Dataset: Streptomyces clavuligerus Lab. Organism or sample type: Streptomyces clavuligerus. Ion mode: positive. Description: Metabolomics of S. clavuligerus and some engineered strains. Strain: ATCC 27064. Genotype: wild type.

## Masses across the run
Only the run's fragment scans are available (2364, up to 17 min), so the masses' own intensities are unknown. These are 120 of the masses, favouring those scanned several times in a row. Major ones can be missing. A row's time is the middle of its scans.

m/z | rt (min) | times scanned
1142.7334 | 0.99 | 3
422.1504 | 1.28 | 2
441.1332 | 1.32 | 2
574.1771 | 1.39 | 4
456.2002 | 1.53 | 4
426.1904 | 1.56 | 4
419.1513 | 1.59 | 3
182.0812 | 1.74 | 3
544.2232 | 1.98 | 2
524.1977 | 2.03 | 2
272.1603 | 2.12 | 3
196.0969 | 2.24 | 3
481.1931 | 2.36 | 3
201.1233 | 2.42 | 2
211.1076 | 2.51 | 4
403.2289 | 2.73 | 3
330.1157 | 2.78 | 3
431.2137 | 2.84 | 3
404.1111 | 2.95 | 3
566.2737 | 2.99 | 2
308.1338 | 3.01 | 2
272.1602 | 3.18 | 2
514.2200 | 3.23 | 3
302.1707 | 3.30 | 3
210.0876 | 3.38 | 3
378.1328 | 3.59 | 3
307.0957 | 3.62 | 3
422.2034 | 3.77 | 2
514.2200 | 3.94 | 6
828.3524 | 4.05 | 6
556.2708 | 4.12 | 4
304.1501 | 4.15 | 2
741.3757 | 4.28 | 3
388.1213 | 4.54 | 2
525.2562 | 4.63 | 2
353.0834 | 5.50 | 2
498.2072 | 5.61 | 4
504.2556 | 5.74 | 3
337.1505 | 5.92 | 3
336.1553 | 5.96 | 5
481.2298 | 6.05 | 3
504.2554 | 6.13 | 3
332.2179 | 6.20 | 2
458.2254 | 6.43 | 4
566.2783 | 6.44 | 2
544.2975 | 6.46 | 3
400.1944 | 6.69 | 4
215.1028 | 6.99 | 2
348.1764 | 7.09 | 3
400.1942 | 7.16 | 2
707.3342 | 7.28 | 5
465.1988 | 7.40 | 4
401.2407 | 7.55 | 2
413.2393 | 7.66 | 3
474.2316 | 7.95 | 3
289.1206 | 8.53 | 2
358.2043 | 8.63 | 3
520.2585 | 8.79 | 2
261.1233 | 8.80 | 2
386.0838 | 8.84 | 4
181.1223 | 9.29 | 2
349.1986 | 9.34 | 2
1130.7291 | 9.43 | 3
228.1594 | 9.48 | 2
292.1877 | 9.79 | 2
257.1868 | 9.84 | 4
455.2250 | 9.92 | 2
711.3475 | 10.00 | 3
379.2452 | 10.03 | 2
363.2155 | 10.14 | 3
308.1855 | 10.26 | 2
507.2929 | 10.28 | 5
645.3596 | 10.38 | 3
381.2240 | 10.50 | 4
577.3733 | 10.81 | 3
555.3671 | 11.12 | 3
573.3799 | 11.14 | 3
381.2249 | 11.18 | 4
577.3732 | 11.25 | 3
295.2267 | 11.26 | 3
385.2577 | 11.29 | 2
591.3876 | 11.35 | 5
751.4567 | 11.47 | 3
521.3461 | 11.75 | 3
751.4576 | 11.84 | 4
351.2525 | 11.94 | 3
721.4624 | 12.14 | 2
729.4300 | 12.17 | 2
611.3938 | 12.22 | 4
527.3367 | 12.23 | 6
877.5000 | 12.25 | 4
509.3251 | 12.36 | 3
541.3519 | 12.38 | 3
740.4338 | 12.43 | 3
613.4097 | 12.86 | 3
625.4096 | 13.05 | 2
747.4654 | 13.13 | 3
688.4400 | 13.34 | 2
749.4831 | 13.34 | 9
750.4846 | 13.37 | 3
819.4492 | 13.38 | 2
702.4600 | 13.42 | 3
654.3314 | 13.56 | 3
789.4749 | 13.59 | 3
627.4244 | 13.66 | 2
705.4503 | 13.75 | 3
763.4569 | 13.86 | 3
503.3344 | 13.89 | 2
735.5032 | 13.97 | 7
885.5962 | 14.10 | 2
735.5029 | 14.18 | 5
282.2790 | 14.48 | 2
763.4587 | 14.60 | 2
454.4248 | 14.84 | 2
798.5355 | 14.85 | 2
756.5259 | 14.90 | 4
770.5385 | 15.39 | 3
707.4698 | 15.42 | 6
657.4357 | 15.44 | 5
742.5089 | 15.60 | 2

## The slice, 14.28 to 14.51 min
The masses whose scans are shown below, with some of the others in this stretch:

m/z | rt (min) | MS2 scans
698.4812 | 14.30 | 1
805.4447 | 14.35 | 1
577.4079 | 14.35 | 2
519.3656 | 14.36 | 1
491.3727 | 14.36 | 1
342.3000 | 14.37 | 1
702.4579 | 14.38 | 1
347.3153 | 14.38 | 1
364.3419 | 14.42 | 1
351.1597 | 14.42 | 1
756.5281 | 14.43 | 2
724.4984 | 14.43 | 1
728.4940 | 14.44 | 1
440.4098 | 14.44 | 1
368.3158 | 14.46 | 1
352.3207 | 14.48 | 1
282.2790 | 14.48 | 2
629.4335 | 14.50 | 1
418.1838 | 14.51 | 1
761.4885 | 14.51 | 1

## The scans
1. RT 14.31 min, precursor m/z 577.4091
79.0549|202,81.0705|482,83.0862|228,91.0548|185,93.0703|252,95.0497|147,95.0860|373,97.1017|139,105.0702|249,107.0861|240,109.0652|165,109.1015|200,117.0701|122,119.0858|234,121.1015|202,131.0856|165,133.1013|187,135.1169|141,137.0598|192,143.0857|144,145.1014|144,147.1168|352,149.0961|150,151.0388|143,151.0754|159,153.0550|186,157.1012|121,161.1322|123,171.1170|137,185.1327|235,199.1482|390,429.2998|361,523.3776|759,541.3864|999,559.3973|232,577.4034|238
Precursor loses 3 H2O to 523.3776. Small ions: 171.1170 C13H15+, 161.1322 C12H17+, 157.1012 C12H13+, 153.0550 C8H9O3+, 151.0388 C8H7O3+, 149.0961 C10H13O+, 147.1168 C11H15+, 145.1014 C11H13+, 143.0857 C11H11+, 137.0598 C8H9O2+, 135.1169 C10H15+, 133.1013 C10H13+, 131.0856 C10H11+, 121.1015 C9H13+, 119.0858 C9H11+, 117.0701 C9H9+, 109.1015 C8H13+, 109.0652 C7H9O+, 107.0861 C8H11+, 105.0702 C8H9+, 97.1017 C7H13+, 95.0860 C7H11+, 95.0497 C6H7O+, 93.0703 C7H9+, 91.0548 C7H7+. Commonly read as 91.0548 (benzyl or tropylium), though other structures fit.

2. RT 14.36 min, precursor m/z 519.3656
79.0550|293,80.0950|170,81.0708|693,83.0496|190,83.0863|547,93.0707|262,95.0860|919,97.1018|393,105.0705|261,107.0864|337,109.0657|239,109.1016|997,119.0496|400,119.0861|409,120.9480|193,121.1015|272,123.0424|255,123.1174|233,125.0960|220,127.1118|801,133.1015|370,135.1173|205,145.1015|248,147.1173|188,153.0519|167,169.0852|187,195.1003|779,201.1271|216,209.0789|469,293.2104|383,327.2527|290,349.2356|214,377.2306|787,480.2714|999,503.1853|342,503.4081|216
Small ions: 147.1173 C11H15+, 145.1015 C11H13+, 135.1173 C10H15+, 133.1015 C10H13+, 127.1118 C8H15O+, 125.0960 C8H13O+, 123.1174 C9H15+, 121.1015 C9H13+, 119.0861 C9H11+, 109.1016 C8H13+, 95.0860 C7H11+, 83.0496 C5H7O+.

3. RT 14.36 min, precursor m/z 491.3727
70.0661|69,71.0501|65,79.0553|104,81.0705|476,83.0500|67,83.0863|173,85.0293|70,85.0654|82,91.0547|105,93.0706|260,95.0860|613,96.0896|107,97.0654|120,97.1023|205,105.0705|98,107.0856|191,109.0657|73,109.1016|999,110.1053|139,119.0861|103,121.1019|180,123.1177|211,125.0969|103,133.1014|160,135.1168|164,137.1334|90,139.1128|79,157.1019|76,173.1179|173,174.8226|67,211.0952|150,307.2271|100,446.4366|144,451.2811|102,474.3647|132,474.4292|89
Best ion formula, uncertain: C30H51O5+. Estimated probability 0.78.
Annotated peaks:
- 71.0501 = C4H7O+
- 81.0705 = C6H9+
- 83.0500 = C5H7O+
- 83.0863 = C6H11+
- 85.0293 = C4H5O2+
- 85.0654 = C5H9O+
- 91.0547 = C7H7+
- 93.0706 = C7H9+
- 95.0860 = C7H11+
- 97.0654 = C6H9O+
- 97.1023 = C7H13+
- 105.0705 = C8H9+
- 107.0856 = C8H11+
- 109.0657 = C7H9O+
- 109.1016 = C8H13+
- 119.0861 = C9H11+
- 121.1019 = C9H13+
- 123.1177 = C9H15+
- 125.0969 = C8H13O+
- 133.1014 = C10H13+
- 135.1168 = C10H15+
- 137.1334 = C10H17+
- 139.1128 = C9H15O+
- 157.1019 = C12H13+
- 173.1179 = C9H17O3+
- 307.2271 = C19H31O3+

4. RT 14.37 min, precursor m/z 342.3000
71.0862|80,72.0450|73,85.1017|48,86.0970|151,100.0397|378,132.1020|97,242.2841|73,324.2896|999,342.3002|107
[M+H]+ of C20H39NO3; probably 4-(hexadecylamino)-4-oxobutanoic acid, CCCCCCCCCCCCCCCCNC(=O)CCC(=O)O or a near isomer. Estimated probability 0.71. Likely class: Fatty Acyls.
Annotated peaks:
- 71.0862 = C5H11+
- 72.0450 = C3H6NO+
- 85.1017 = C6H13+
- 86.0970 = C5H12N+
- 100.0397 = C4H6NO2+
- 132.1020 = C6H14NO2+
- 242.2841 = C16H36N+
- 324.2896 = C20H38NO2+
- 342.3002 = precursor

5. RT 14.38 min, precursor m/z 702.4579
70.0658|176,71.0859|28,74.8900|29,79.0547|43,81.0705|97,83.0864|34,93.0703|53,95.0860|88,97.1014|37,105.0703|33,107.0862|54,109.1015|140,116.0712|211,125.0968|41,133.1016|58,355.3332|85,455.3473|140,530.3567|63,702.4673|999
Small ions: 133.1016 C10H13+, 116.0712 C5H10NO2+, 109.1015 C8H13+, 105.0703 C8H9+, 97.1014 C7H13+, 95.0860 C7H11+, 93.0703 C7H9+, 79.0547 C6H7+, 71.0859 C5H11+.

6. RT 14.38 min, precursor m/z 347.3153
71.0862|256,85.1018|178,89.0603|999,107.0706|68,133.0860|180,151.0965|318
The ion is C20H43O4+. Estimated probability 1.00. Likely class: Organooxygen compounds.
Annotated peaks:
- 71.0862 = C5H11+
- 85.1018 = C6H13+
- 107.0706 = C4H11O3+
- 151.0965 = C6H15O4+

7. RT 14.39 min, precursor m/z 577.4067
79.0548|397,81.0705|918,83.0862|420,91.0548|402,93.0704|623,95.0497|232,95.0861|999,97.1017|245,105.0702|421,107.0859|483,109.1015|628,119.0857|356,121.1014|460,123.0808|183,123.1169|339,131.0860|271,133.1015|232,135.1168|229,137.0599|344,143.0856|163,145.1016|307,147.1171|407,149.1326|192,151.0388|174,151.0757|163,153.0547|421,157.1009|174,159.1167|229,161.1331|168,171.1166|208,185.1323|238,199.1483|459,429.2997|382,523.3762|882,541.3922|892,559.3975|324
Precursor loses H2O to 559.3975, 3 H2O to 523.3762. Small ions: 171.1166 C13H15+, 161.1331 C12H17+, 159.1167 C12H15+, 157.1009 C12H13+, 153.0547 C8H9O3+, 151.0757 C9H11O2+, 151.0388 C8H7O3+, 149.1326 C11H17+, 147.1171 C11H15+, 145.1016 C11H13+, 143.0856 C11H11+, 137.0599 C8H9O2+, 135.1168 C10H15+, 133.1015 C10H13+, 131.0860 C10H11+, 123.1169 C9H15+, 123.0808 C8H11O+, 121.1014 C9H13+, 119.0857 C9H11+, 109.1015 C8H13+, 107.0859 C8H11+, 105.0702 C8H9+, 97.1017 C7H13+, 95.0861 C7H11+, 95.0497 C6H7O+, 93.0704 C7H9+, 91.0548 C7H7+, 79.0548 C6H7+. Commonly read as 91.0548 (benzyl or tropylium), though other structures fit.

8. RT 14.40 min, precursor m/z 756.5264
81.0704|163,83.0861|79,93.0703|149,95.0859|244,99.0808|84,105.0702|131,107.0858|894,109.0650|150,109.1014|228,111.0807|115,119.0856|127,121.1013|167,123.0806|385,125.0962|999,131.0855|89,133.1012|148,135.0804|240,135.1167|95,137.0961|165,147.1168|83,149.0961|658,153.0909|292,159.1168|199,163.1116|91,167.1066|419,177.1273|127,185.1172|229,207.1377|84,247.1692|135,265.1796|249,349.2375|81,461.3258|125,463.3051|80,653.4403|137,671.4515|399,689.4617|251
Ion C41H74NO11+, likely [M+NH4]+ of C41H70O11; structure open. Estimated probability 0.99.
Annotated peaks:
- 81.0704 = C6H9+
- 83.0861 = C6H11+
- 93.0703 = C7H9+
- 95.0859 = C7H11+
- 99.0808 = C6H11O+
- 105.0702 = C8H9+
- 107.0858 = C8H11+
- 109.0650 = C7H9O+
- 109.1014 = C8H13+
- 111.0807 = C7H11O+
- 119.0856 = C9H11+
- 121.1013 = C9H13+
- 123.0806 = C8H11O+
- 125.0962 = C8H13O+
- 131.0855 = C10H11+
- 133.1012 = C10H13+
- 135.0804 = C9H11O+
- 135.1167 = C10H15+
- 137.0961 = C9H13O+
- 147.1168 = C11H15+
- 149.0961 = C10H13O+
- 153.0909 = C9H13O2+
- 159.1168 = C12H15+
- 163.1116 = C11H15O+
- 167.1066 = C10H15O2+
- 177.1273 = C12H17O+
- 185.1172 = C10H17O3+
- 207.1377 = C13H19O2+
- 247.1692 = C16H23O2+
- 265.1796 = C16H25O3+
- 349.2375 = C21H33O4+
- 461.3258 = C28H45O5+
- 463.3051 = C27H43O6+
- 653.4403 = C40H61O7+
- 671.4515 = C40H63O8+
- 689.4617 = C40H65O9+
Chance of each structure for C41H70O11 [M+NH4]+:
- COC1CC(CC2CCC(C)C(C(C)C(=O)O)O2)OC2(OC(C)(C3CCC(C)(C4OC(C5OC(CO)(OC)C(C)CC5C)CC4C)O3)CC2C)C1C: 0.08
- COCC1(O)OC(C2CC(C)C(C3(C)CCC(C4(C)CC(C)C5(OC(CC6CCC(C)C(C(C)C(=O)O)O6)CC(OC)C5C)O4)O3)O2)C(C)CC1C: 0.04
- COC(=O)C(C)C1OC(CC2CC(OC)C(C)C3(O2)OC(C)(C2CCC(C)(C4OC(C5OC(O)(CO)C(C)CC5C)CC4C)O2)CC3C)CCC1C (in silico): 0.04
- COC1CC(CC(O)CCC(C)C=C(C)C(=O)O)OC2(OC(C)(C3CCC(C)(C4OC(C5OC(OC)(OC)C(C)CC5C)CC4C)O3)CC2C)C1C: 0.04
- not listed: 0.80

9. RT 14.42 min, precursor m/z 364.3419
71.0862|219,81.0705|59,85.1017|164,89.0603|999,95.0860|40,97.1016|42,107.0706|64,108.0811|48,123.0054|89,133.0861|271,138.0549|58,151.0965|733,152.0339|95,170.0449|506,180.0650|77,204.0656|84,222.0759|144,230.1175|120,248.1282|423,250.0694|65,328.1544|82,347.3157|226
[M+NH4]+ of C20H42O4; a weak lead is 2-[2-(2-tetradecoxyethoxy)ethoxy]ethanol, CCCCCCCCCCCCCCOCCOCCOCCO or something close to it. Estimated probability 0.51.
Annotated peaks:
- 71.0862 = C5H11+
- 81.0705 = C6H9+
- 85.1017 = C6H13+
- 95.0860 = C7H11+
- 97.1016 = C7H13+
- 107.0706 = C4H11O3+
- 151.0965 = C6H15O4+
- 347.3157 = C20H43O4+
Chance of each structure for C20H42O4 [M+NH4]+:
- 2-[2-(2-tetradecoxyethoxy)ethoxy]ethanol, CCCCCCCCCCCCCCOCCOCCOCCO: 0.32
- not listed: 0.68

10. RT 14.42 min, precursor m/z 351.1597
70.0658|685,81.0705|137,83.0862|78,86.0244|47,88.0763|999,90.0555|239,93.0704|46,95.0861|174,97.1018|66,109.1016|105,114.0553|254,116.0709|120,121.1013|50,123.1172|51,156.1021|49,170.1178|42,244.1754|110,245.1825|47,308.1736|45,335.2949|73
Small ions: 123.1172 C9H15+, 116.0709 C5H10NO2+, 114.0553 C5H8NO2+, 109.1016 C8H13+, 97.1018 C7H13+, 95.0861 C7H11+, 90.0555 C3H8NO2+, 88.0763 C4H10NO+.

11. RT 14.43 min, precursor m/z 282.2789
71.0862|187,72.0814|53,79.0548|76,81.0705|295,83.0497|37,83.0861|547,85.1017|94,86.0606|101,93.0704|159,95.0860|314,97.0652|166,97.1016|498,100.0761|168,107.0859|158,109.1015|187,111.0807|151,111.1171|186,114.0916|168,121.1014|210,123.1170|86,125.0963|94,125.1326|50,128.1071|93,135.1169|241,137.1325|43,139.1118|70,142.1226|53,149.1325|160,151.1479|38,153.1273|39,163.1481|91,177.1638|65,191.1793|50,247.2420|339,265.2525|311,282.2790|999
A weak lead: FA 18:1 amide, C18H35NO, [M+H]+. Estimated probability 0.52.
Annotated peaks:
- 71.0862 = C5H11+
- 72.0814 = C4H10N+
- 79.0548 = C6H7+
- 81.0705 = C6H9+
- 83.0497 = C5H7O+
- 83.0861 = C6H11+
- 85.1017 = C6H13+
- 86.0606 = C4H8NO+
- 93.0704 = C7H9+
- 95.0860 = C7H11+
- 97.0652 = C6H9O+
- 97.1016 = C7H13+
- 100.0761 = C5H10NO+
- 107.0859 = C8H11+
- 109.1015 = C8H13+
- 111.0807 = C7H11O+
- 111.1171 = C8H15+
- 114.0916 = C6H12NO+
- 121.1014 = C9H13+
- 123.1170 = C9H15+
- 125.0963 = C8H13O+
- 125.1326 = C9H17+
- 128.1071 = C7H14NO+
- 135.1169 = C10H15+
- 137.1325 = C10H17+
- 139.1118 = C9H15O+
- 142.1226 = C8H16NO+
- 149.1325 = C11H17+
- 151.1479 = C11H19+
- 153.1273 = C10H17O+
- 247.2420 = C18H31+
- 265.2525 = C18H33O+
- 282.2790 = precursor

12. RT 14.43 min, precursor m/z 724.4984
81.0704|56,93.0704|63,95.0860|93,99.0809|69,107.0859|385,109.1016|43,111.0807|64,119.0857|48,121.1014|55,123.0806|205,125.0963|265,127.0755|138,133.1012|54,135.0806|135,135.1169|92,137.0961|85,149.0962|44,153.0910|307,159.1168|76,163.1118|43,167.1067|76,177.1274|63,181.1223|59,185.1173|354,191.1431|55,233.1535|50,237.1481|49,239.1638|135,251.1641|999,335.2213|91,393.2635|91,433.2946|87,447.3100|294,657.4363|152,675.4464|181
Ranked ion formulas (unconfirmed): C40H70NO10+, score 0.77. Under C40H70NO10+: assigned product ions: 675.4464 C39H63O9+, 657.4363 C39H61O8+, 447.3100 C27H43O5+, 433.2946 C26H41O5+, 393.2635 C23H37O5+, 335.2213 C20H31O4+, 251.1641 C15H23O3+, 239.1638 C14H23O3+, 237.1481 C14H21O3+, 233.1535 C15H21O2+, 191.1431 C13H19O+, 185.1173 C10H17O3+, 181.1223 C11H17O2+, 177.1274 C12H17O+, 167.1067 C10H15O2+, 163.1118 C11H15O+, 159.1168 C12H15+, 153.0910 C9H13O2+, 149.0962 C10H13O+, 137.0961 C9H13O+, 135.1169 C10H15+, 135.0806 C9H11O+, 133.1012 C10H13+, 127.0755 C7H11O2+, 125.0963 C8H13O+, 123.0806 C8H11O+, 121.1014 C9H13+, 119.0857 C9H11+, 111.0807 C7H11O+, 109.1016 C8H13+, 107.0859 C8H11+, 99.0809 C6H11O+, 95.0860 C7H11+, 93.0704 C7H9+, 81.0704 C6H9+.

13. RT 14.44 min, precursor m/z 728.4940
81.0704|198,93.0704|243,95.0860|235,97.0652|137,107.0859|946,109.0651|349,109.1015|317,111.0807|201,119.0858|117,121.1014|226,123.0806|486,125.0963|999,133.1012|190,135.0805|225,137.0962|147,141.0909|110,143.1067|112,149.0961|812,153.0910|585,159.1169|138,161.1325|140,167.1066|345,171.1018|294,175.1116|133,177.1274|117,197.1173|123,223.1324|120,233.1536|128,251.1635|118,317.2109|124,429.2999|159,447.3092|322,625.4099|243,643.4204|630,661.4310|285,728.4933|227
Ion C39H70NO11+, likely [M+NH4]+ of C39H66O11; structure open. Estimated probability 0.99.
Annotated peaks:
- 81.0704 = C6H9+
- 93.0704 = C7H9+
- 95.0860 = C7H11+
- 97.0652 = C6H9O+
- 107.0859 = C8H11+
- 109.0651 = C7H9O+
- 109.1015 = C8H13+
- 111.0807 = C7H11O+
- 119.0858 = C9H11+
- 121.1014 = C9H13+
- 123.0806 = C8H11O+
- 125.0963 = C8H13O+
- 133.1012 = C10H13+
- 135.0805 = C9H11O+
- 137.0962 = C9H13O+
- 141.0909 = C8H13O2+
- 143.1067 = C8H15O2+
- 149.0961 = C10H13O+
- 153.0910 = C9H13O2+
- 159.1169 = C12H15+
- 161.1325 = C12H17+
- 167.1066 = C10H15O2+
- 171.1018 = C9H15O3+
- 175.1116 = C12H15O+
- 177.1274 = C12H17O+
- 197.1173 = C11H17O3+
- 223.1324 = C13H19O3+
- 233.1536 = C15H21O2+
- 251.1635 = C15H23O3+
- 317.2109 = C20H29O3+
- 625.4099 = C38H57O7+
- 643.4204 = C38H59O8+
- 661.4310 = C38H61O9+
- 728.4933 = precursor
Chance of each structure for C39H66O11 [M+NH4]+:
- O-Demethylabierixin, CC(=CC(C)C(=O)O)CCC(O)CC1CC(O)C(C)C2(O1)OC(C)(C1CCC(C)(C3OC(C4OC(O)(CO)C(C)CC4C)CC3C)O1)CC2C: 0.05
- C=CCOC(=O)C(C)C(OC)C(C)C1OC2(CCC(C)(C3CCC(CC)(C4OC(C5OC(O)(CO)C(C)CC5C)CC4C)O3)O2)CC(O)C1C: 0.04
- CC1CC(C)C(O)(CO)OC1C1CC(C)C(C2(C)CCC(C3(C)CC(C)C4(OC(CC5CCC(C)C(C(C)C(=O)O)O5)CC(O)C4C)O3)O2)O1 (in silico): 0.03
- not listed: 0.88

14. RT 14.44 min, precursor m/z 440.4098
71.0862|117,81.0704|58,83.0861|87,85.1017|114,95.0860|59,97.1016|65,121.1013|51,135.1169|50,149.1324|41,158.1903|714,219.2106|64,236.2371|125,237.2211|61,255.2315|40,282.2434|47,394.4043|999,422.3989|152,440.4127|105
Ion C27H54NO3+, likely [M+H]+ of C27H53NO3; structure open. Estimated probability 0.99. Likely class: Fatty Acyls.
Annotated peaks:
- 71.0862 = C5H11+
- 81.0704 = C6H9+
- 83.0861 = C6H11+
- 85.1017 = C6H13+
- 95.0860 = C7H11+
- 97.1016 = C7H13+
- 121.1013 = C9H13+
- 135.1169 = C10H15+
- 149.1324 = C11H17+
- 158.1903 = C10H24N+
- 219.2106 = C16H27+
- 236.2371 = C16H30N+
- 237.2211 = C16H29O+
- 255.2315 = C16H31O2+
- 282.2434 = C17H32NO2+
- 394.4043 = C26H52NO+
- 422.3989 = C27H52NO2+
- 440.4127 = precursor

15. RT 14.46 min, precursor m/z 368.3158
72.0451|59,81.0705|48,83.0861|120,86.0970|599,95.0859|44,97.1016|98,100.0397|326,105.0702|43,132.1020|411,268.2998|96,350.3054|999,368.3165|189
The ion is C22H42NO3+. Estimated probability 1.00. Likely class: Fatty Acyls.
Annotated peaks:
- 72.0451 = C3H6NO+
- 81.0705 = C6H9+
- 83.0861 = C6H11+
- 86.0970 = C5H12N+
- 95.0859 = C7H11+
- 97.1016 = C7H13+
- 100.0397 = C4H6NO2+
- 105.0702 = C8H9+
- 132.1020 = C6H14NO2+
- 268.2998 = C18H38N+
- 350.3054 = C22H40NO2+
- 368.3165 = precursor

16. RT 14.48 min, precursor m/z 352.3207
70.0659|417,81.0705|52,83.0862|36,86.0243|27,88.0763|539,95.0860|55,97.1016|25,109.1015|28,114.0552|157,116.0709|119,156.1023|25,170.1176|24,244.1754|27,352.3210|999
[M+H]+ of C22H41NO2; a weak lead is 1-[(3S)-3-hydroxypyrrolidin-1-yl]octadec-9-en-1-one, CCCCCCCCC=CCCCCCCCC(=O)N1CCC(O)C1 or something close to it. Estimated probability 0.51. Likely class: Pyrrolidines.
Annotated peaks:
- 70.0659 = C4H8N+
- 81.0705 = C6H9+
- 83.0862 = C6H11+
- 86.0243 = C3H4NO2+
- 88.0763 = C4H10NO+
- 95.0860 = C7H11+
- 97.1016 = C7H13+
- 109.1015 = C8H13+
- 114.0552 = C5H8NO2+
- 116.0709 = C5H10NO2+
- 156.1023 = C8H14NO2+
- 170.1176 = C9H16NO2+
- 352.3210 = precursor
Chance of each structure for C22H41NO2 [M+H]+:
- 1-[(3S)-3-hydroxypyrrolidin-1-yl]octadec-9-en-1-one, CCCCCCCCC=CCCCCCCCC(=O)N1CCC(O)C1: 0.38
- not listed: 0.62

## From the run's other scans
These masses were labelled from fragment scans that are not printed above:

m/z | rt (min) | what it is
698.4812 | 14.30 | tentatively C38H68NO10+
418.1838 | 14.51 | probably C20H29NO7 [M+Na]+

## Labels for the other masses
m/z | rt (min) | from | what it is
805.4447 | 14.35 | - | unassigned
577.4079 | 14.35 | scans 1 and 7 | unassigned
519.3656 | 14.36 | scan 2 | unassigned
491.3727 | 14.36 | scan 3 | tentatively C30H51O5+
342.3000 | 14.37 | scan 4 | likely 4-(hexadecylamino)-4-oxobutanoic acid or an isomer, C20H39NO3 [M+H]+
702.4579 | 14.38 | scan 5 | unassigned
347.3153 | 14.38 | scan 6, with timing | probably [M+H]+ of the molecule that gives 364.3419 (tentatively 2-[2-(2-tetradecoxyethoxy)ethoxy]ethanol or an isomer), usually a lab contaminant
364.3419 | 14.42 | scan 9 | tentatively 2-[2-(2-tetradecoxyethoxy)ethoxy]ethanol or an isomer, C20H42O4 [M+NH4]+, usually a lab contaminant
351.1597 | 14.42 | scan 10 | unassigned
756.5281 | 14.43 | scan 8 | probably C41H70O11 [M+NH4]+
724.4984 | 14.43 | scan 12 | unassigned
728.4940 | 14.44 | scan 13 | probably C39H66O11 [M+NH4]+
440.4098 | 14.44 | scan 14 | probably C27H53NO3 [M+H]+
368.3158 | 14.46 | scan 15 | C22H42NO3+
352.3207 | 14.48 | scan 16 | tentatively 1-[(3S)-3-hydroxypyrrolidin-1-yl]octadec-9-en-1-one or an isomer, C22H41NO2 [M+H]+
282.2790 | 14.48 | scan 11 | tentatively FA 18:1 amide, C18H35NO [M+H]+, usually a lab contaminant
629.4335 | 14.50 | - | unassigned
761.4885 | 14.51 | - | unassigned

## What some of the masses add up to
- At 14.42 min, 2 masses probably come from one molecule, tentatively 2-[2-(2-tetradecoxyethoxy)ethoxy]ethanol or an isomer (C20H42O4), usually a lab contaminant: 364.3419 [M+NH4]+ and 347.3153 [M+H]+.